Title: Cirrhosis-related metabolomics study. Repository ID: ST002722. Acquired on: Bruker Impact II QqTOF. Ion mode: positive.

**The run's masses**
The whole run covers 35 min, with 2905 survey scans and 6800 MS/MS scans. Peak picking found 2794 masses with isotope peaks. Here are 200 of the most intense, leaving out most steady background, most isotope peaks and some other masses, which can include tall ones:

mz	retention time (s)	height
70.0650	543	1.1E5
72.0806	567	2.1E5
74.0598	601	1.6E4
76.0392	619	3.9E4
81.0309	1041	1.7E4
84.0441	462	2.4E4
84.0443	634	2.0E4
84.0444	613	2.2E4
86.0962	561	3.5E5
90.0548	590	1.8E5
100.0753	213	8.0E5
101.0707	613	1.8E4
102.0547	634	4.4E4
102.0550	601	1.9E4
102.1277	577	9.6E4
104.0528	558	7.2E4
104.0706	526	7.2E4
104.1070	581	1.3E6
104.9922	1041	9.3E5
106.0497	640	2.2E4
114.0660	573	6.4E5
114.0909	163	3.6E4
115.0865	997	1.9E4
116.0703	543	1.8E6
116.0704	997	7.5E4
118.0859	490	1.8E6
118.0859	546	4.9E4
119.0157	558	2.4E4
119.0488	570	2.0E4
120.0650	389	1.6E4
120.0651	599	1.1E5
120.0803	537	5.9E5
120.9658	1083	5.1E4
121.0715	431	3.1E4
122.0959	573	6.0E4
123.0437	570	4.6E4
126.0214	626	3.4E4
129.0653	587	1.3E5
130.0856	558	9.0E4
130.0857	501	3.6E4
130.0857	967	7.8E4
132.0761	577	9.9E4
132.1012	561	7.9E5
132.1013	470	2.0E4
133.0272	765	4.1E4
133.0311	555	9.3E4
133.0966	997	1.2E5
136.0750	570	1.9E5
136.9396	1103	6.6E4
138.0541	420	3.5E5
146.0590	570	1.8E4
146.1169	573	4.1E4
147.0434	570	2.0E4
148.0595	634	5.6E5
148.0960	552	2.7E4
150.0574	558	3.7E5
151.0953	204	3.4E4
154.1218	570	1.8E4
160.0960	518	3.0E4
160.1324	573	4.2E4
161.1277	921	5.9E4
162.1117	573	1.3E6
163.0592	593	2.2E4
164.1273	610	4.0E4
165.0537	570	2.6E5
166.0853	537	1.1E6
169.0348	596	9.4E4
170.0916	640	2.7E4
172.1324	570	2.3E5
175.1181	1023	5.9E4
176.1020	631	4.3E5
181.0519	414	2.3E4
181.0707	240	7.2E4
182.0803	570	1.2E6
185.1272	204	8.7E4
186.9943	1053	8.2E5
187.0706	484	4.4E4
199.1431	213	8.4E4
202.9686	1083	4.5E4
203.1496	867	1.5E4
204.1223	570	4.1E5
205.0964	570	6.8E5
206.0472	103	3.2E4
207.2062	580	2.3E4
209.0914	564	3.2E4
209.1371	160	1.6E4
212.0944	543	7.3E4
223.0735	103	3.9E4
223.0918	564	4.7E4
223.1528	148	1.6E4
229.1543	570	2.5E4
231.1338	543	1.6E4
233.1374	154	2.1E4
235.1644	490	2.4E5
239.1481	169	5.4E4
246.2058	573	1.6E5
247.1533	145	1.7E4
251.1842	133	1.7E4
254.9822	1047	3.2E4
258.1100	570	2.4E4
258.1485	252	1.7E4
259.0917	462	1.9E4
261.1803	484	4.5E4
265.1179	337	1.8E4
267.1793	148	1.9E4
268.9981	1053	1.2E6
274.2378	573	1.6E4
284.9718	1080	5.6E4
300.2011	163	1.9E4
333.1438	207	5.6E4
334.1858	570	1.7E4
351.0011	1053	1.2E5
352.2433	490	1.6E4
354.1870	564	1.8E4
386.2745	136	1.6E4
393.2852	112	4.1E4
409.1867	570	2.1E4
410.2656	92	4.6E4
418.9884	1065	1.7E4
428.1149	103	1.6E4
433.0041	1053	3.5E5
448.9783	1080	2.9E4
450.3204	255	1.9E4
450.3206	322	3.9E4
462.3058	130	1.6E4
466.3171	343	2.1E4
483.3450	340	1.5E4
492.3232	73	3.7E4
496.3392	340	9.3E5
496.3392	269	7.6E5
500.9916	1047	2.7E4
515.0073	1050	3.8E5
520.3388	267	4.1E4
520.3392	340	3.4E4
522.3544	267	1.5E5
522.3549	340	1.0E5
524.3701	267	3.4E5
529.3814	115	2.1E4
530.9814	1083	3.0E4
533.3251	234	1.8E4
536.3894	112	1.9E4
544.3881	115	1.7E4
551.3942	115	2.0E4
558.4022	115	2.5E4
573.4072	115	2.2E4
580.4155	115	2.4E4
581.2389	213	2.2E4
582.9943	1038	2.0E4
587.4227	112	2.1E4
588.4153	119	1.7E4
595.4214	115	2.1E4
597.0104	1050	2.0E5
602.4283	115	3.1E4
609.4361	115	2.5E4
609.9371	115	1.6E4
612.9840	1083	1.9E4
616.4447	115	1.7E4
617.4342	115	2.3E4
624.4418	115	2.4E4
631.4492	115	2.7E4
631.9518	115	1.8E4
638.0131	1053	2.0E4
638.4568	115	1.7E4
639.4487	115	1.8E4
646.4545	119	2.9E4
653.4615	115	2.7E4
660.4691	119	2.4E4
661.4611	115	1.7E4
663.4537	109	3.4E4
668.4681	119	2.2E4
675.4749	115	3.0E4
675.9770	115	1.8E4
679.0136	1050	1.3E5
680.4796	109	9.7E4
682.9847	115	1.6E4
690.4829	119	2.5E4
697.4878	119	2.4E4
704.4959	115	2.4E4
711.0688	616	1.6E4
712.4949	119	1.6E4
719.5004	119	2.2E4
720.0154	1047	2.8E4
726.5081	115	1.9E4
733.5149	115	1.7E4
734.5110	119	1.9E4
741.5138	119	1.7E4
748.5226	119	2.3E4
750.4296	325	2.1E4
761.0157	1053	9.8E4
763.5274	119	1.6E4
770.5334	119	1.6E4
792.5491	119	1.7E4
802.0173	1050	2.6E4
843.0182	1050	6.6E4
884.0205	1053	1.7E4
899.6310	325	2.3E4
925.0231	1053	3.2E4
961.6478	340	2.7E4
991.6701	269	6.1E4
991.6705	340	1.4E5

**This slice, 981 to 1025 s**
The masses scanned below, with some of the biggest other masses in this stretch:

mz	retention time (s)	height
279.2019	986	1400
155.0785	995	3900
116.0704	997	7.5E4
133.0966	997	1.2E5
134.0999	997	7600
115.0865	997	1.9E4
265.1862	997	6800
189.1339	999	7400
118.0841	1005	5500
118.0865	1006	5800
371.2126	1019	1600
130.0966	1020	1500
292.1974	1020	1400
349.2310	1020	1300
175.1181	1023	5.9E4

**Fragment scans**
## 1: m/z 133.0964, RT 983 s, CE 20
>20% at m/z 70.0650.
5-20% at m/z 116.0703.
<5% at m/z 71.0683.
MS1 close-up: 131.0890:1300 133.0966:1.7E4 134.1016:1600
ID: [M+H]+ of C5H12N2O2; best candidate, uncertain: Ornithine, NCCCC(N)C(=O)O. Estimated probability 0.62. Class: Carboxylic acids and derivatives. This scan alone may not settle the call.
Annotated peaks:
- m/z 116.0703 C5H10NO2+ (loss of NH3)
- m/z 70.0650 C4H8N+ (loss of CH5NO2)
Candidates for C5H12N2O2 [M+H]+, with the chance of each:
- Ornithine, NCCCC(N)C(=O)O (62%)
- none of these (38%)

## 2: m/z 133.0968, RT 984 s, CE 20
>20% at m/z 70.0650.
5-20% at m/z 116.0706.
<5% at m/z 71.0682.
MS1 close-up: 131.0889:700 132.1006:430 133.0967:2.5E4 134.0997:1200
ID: [M+H]+ of C5H12N2O2; best candidate, uncertain: Ornithine, NCCCC(N)C(=O)O. Estimated probability 0.67. Class: Carboxylic acids and derivatives.
Annotated peaks:
- m/z 116.0706 C5H10NO2+ (loss of NH3)
- m/z 70.0650 C4H8N+ (loss of CH5NO2)
Candidates for C5H12N2O2 [M+H]+, with the chance of each:
- Ornithine, NCCCC(N)C(=O)O (67%)
- none of these (33%)

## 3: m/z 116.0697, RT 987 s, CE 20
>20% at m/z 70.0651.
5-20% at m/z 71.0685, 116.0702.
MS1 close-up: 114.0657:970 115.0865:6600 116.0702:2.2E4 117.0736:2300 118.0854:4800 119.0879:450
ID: Appears at about the same time as scan 1, and the two masses fit one molecule, C5H12N2O2, as [M+H]+ there and [M+H-NH3]+ here. Without that clue: [M+H]+ of C5H9NO2; best candidate, uncertain: Proline, O=C(O)C1CCCN1. Estimated probability 0.62.
Annotated peaks:
- m/z 116.0702 precursor
- m/z 70.0651 C4H8N+ (loss of CH2O2)
Candidates for C5H9NO2 [M+H]+, with the chance of each:
- Proline, O=C(O)C1CCCN1 (62%)
- none of these (38%)

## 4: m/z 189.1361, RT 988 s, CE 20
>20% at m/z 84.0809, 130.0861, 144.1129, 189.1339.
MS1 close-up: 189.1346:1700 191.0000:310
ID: The ion is C7H17N4O2+. This scan alone may not settle the call. Estimated probability 0.96.
Annotated peaks:
- m/z 189.1339 precursor
- m/z 144.1129 C6H14N3O+ (loss of CH3NO)
- m/z 130.0861 C6H12NO2+ (loss of CH5N3)
- m/z 84.0809 C5H10N+

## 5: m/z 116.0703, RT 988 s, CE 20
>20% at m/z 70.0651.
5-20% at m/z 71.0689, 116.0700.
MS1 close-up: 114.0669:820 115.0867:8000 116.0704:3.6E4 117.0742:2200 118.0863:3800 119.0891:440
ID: Elutes with scan 1, and together they fit one molecule, C5H12N2O2, as [M+H]+ there and [M+H-NH3]+ here. Going by this scan only: [M+H]+ of C5H9NO2; best candidate, uncertain: Proline, O=C(O)C1CCCN1. Estimated probability 0.62. Class: Carboxylic acids and derivatives.
Annotated peaks:
- m/z 116.0700 precursor
- m/z 70.0651 C4H8N+ (loss of CH2O2)
Candidates for C5H9NO2 [M+H]+, with the chance of each:
- Proline, O=C(O)C1CCCN1 (62%)
- none of these (38%)

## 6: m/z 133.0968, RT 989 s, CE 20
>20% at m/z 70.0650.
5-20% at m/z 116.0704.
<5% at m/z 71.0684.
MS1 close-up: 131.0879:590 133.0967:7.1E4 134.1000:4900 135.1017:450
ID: [M+H]+ of C5H12N2O2, probably Ornithine, NCCCC(N)C(=O)O. Estimated probability 0.83. Class: Carboxylic acids and derivatives.
Annotated peaks:
- m/z 116.0704 C5H10NO2+ (loss of NH3)
- m/z 70.0650 C4H8N+ (loss of CH5NO2)
Candidates for C5H12N2O2 [M+H]+, with the chance of each:
- Ornithine, NCCCC(N)C(=O)O (83%)
- none of these (17%)

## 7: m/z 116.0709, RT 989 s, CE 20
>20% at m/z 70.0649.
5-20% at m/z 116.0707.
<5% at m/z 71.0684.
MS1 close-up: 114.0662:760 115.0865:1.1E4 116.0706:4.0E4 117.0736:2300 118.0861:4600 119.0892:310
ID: Elutes with scan 6, and the two masses fit one molecule, C5H12N2O2, as [M+H]+ there and [M+H-NH3]+ here. Without that clue: [M+H]+ of C5H9NO2; best candidate, uncertain: Proline, O=C(O)C1CCCN1. Estimated probability 0.62. Class: Carboxylic acids and derivatives.
Annotated peaks:
- m/z 116.0707 precursor
- m/z 70.0649 C4H8N+ (loss of CH2O2)
Candidates for C5H9NO2 [M+H]+, with the chance of each:
- Proline, O=C(O)C1CCCN1 (62%)
- none of these (38%)

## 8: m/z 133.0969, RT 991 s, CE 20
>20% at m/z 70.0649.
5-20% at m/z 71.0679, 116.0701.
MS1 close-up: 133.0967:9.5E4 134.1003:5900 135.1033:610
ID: [M+H]+ of C5H12N2O2; best candidate, uncertain: Ornithine, NCCCC(N)C(=O)O. Estimated probability 0.67.
Annotated peaks:
- m/z 116.0701 C5H10NO2+ (loss of NH3)
- m/z 70.0649 C4H8N+ (loss of CH5NO2)
Candidates for C5H12N2O2 [M+H]+, with the chance of each:
- Ornithine, NCCCC(N)C(=O)O (67%)
- none of these (33%)

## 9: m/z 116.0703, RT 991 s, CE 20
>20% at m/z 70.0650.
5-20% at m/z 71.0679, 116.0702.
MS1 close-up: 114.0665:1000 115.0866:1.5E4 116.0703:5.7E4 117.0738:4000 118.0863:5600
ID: Appears at about the same time as scan 6, and the two masses fit one molecule, C5H12N2O2, as [M+H]+ there and [M+H-NH3]+ here. Going by this scan only: [M+H]+ of C5H9NO2; best candidate, uncertain: Proline, O=C(O)C1CCCN1. Estimated probability 0.62.
Annotated peaks:
- m/z 116.0702 precursor
- m/z 70.0650 C4H8N+ (loss of CH2O2)
Candidates for C5H9NO2 [M+H]+, with the chance of each:
- Proline, O=C(O)C1CCCN1 (62%)
- none of these (38%)

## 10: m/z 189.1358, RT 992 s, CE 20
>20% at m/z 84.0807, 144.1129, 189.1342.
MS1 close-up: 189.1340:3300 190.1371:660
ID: The ion is C7H17N4O2+. Estimated probability 0.95. Class: Carboxylic acids and derivatives.
Annotated peaks:
- m/z 189.1342 precursor
- m/z 144.1129 C6H14N3O+ (loss of CH3NO)
- m/z 84.0807 C5H10N+

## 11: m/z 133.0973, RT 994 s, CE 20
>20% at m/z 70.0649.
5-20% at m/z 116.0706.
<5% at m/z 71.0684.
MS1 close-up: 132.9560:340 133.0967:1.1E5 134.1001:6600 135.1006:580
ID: [M+H]+ of C5H12N2O2; best candidate, uncertain: Ornithine, NCCCC(N)C(=O)O. Estimated probability 0.67. Class: Carboxylic acids and derivatives.
Annotated peaks:
- m/z 116.0706 C5H10NO2+ (loss of NH3)
- m/z 70.0649 C4H8N+ (loss of CH5NO2)
Candidates for C5H12N2O2 [M+H]+, with the chance of each:
- Ornithine, NCCCC(N)C(=O)O (67%)
- none of these (33%)

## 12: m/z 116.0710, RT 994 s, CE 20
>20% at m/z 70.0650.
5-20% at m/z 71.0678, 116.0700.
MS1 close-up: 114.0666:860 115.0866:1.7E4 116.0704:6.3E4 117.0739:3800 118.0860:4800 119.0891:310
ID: Comes out with scan 6, and together they fit one molecule, C5H12N2O2, as [M+H]+ there and [M+H-NH3]+ here. Going by this scan only: [M+H]+ of C5H9NO2; best candidate, uncertain: Proline, O=C(O)C1CCCN1. Estimated probability 0.62. Class: Carboxylic acids and derivatives.
Annotated peaks:
- m/z 116.0700 precursor
- m/z 70.0650 C4H8N+ (loss of CH2O2)
Candidates for C5H9NO2 [M+H]+, with the chance of each:
- Proline, O=C(O)C1CCCN1 (62%)
- none of these (38%)

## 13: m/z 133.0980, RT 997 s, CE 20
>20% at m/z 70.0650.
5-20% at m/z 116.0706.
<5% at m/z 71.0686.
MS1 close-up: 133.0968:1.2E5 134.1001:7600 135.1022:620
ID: [M+H]+ of C5H12N2O2; best candidate, uncertain: Ornithine, NCCCC(N)C(=O)O. Estimated probability 0.67. Class: Carboxylic acids and derivatives.
Annotated peaks:
- m/z 116.0706 C5H10NO2+ (loss of NH3)
- m/z 70.0650 C4H8N+ (loss of CH5NO2)
Candidates for C5H12N2O2 [M+H]+, with the chance of each:
- Ornithine, NCCCC(N)C(=O)O (67%)
- none of these (33%)

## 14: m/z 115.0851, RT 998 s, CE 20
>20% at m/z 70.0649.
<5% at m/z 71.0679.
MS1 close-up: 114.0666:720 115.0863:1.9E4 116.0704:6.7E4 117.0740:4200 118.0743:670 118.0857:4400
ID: [M+H-H2O]+ of C5H12N2O2; best candidate, uncertain: Ornithine, NCCCC(N)C(=O)O. Estimated probability 0.56. Class: Carboxylic acids and derivatives. This ion alone may not settle the call.
Annotated peaks:
- m/z 70.0649 C4H8N+ (loss of CH3NO)

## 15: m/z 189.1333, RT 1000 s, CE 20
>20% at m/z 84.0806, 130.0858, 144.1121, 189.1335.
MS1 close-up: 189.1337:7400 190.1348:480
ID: The ion is C7H17N4O2+. Estimated probability 1.00. Class: Carboxylic acids and derivatives.
Annotated peaks:
- m/z 189.1335 precursor
- m/z 144.1121 C6H14N3O+ (loss of CH3NO)
- m/z 130.0858 C6H12NO2+ (loss of CH5N3)
- m/z 84.0806 C5H10N+

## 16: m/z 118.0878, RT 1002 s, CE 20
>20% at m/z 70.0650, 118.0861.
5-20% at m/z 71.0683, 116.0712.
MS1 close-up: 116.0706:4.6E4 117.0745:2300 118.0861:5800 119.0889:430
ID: The ion is C5H12NO2+. Estimated probability 0.96.
Annotated peaks:
- m/z 118.0861 precursor
- m/z 70.0650 C4H8N+ (loss of CH4O2)

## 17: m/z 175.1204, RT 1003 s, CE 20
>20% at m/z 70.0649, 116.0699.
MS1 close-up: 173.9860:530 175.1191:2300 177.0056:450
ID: [M+H]+ of C6H14N4O2, probably Arginine, NC(N)=NCCCC(N)C(=O)O. Estimated probability 0.78. Class: Carboxylic acids and derivatives.
Annotated peaks:
- m/z 116.0699 C5H10NO2+ (loss of CH5N3)
- m/z 70.0649 C4H8N+
Candidates for C6H14N4O2 [M+H]+, with the chance of each:
- Arginine, NC(N)=NCCCC(N)C(=O)O (78%)
- none of these (22%)

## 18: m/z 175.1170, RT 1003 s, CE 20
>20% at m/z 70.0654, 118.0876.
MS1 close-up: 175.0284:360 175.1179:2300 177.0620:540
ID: [M+H]+ of C6H14N4O2; best candidate, uncertain: Arginine, NC(N)=NCCCC(N)C(=O)O. Estimated probability 0.57. Class: Carboxylic acids and derivatives. This scan alone may not settle the call.
Annotated peaks:
- m/z 118.0876 C5H12NO2+ (loss of CH3N3)
- m/z 70.0654 C4H8N+
Candidates for C6H14N4O2 [M+H]+, with the chance of each:
- Arginine, NC(N)=NCCCC(N)C(=O)O (57%)
- none of these (43%)

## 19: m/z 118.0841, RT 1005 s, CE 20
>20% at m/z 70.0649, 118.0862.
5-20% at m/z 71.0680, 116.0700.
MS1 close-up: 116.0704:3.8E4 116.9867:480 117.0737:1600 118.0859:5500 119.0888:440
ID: The ion is C5H12NO2+. Estimated probability 0.91.
Annotated peaks:
- m/z 118.0862 precursor
- m/z 70.0649 C4H8N+ (loss of CH4O2)

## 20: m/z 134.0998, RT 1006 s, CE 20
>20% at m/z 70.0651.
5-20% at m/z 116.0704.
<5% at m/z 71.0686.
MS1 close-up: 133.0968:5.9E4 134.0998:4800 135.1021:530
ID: [M+H]+ of C5H12N2O2; best candidate, uncertain: Ornithine, NCCCC(N)C(=O)O. The selected precursor is its M+1 isotope peak. Estimated probability 0.62.

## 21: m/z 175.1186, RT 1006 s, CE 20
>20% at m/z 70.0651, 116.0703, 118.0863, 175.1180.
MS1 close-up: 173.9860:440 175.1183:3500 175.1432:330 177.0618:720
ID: Tentatively Arginine, NC(N)=NCCCC(N)C(=O)O or a related isomer (C6H14N4O2, [M+H]+). Estimated probability 0.53. Class: Carboxylic acids and derivatives.
Annotated peaks:
- m/z 175.1180 precursor
- m/z 118.0863 C5H12NO2+ (loss of CH3N3)
- m/z 116.0703 C5H10NO2+ (loss of CH5N3)
- m/z 70.0651 C4H8N+
Candidates for C6H14N4O2 [M+H]+, with the chance of each:
- Arginine, NC(N)=NCCCC(N)C(=O)O (49%)
- none of these (51%)

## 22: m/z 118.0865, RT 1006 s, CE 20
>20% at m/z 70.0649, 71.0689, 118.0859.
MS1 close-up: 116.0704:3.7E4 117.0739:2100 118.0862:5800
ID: The ion is C5H12NO2+. This scan alone may not settle the call. Estimated probability 0.94.
Annotated peaks:
- m/z 118.0859 precursor
- m/z 70.0649 C4H8N+ (loss of CH4O2)

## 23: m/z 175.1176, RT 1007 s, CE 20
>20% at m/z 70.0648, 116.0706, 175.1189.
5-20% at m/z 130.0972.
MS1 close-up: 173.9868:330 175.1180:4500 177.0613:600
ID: Tentatively Arginine, NC(N)=NCCCC(N)C(=O)O or a related isomer (C6H14N4O2, [M+H]+). Estimated probability 0.67.
Annotated peaks:
- m/z 175.1189 precursor
- m/z 130.0972 C5H12N3O+ (loss of CH3NO)
- m/z 116.0706 C5H10NO2+ (loss of CH5N3)
- m/z 70.0648 C4H8N+
Candidates for C6H14N4O2 [M+H]+, with the chance of each:
- Arginine, NC(N)=NCCCC(N)C(=O)O (34%)
- none of these (66%)

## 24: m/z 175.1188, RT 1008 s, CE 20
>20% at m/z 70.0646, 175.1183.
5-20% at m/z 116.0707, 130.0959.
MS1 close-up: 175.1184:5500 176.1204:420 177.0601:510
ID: Tentatively Arginine, NC(N)=NCCCC(N)C(=O)O or a related isomer (C6H14N4O2, [M+H]+). Estimated probability 0.67. Class: Carboxylic acids and derivatives.
Annotated peaks:
- m/z 175.1183 precursor
- m/z 130.0959 C5H12N3O+ (loss of CH3NO)
- m/z 116.0707 C5H10NO2+ (loss of CH5N3)
- m/z 70.0646 C4H8N+
Candidates for C6H14N4O2 [M+H]+, with the chance of each:
- Arginine, NC(N)=NCCCC(N)C(=O)O (34%)
- none of these (66%)

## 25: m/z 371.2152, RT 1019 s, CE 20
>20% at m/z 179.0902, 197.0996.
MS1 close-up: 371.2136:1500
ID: This mass peaks at the same time as that of scan 17, and together they fit one molecule, C6H14N4O2, as [M+H]+ there and [2M+Na]+ here. The ion is then C12H28N8NaO4+.

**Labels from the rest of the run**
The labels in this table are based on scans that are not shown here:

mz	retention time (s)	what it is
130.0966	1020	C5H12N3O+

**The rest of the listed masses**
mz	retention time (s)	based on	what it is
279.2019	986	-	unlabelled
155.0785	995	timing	probably [M+Na]+ of the molecule that gives 133.0966 (likely Ornithine)
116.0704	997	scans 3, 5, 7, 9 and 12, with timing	tentatively Proline, C5H9NO2 [M+H]+, though it may just be [M+H-NH3]+ of the molecule that gives 133.0966 (likely Ornithine)
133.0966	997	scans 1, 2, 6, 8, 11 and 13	likely Ornithine, C5H12N2O2 [M+H]+
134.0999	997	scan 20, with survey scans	probably an isotope peak of 133.0966
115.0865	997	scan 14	tentatively Ornithine, C5H12N2O2 [M+H-H2O]+
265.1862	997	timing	probably [2M+H]+ of the molecule that gives 133.0966 (likely Ornithine)
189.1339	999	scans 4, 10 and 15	probably C7H17N4O2+
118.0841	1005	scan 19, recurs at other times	C5H12NO2+ (perhaps background, or a peak's tail)
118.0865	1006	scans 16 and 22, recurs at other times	C5H12NO2+ (perhaps background, or a peak's tail)
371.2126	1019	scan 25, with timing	probably [2M+Na]+ of the molecule that gives 175.1181 (likely Arginine)
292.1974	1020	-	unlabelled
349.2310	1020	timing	probably [2M+H]+ of the molecule that gives 175.1181 (likely Arginine)
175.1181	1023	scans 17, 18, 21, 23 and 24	likely Arginine, C6H14N4O2 [M+H]+

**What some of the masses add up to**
- At 997 s, 3 masses probably come from one molecule, likely Ornithine (C5H12N2O2): 133.0966 [M+H]+, 155.0785 [M+Na]+ and 265.1862 [2M+H]+.
- At 1023 s, 3 masses probably come from one molecule, likely Arginine (C6H14N4O2): 175.1181 [M+H]+, 349.2310 [2M+H]+ and 371.2126 [2M+Na]+.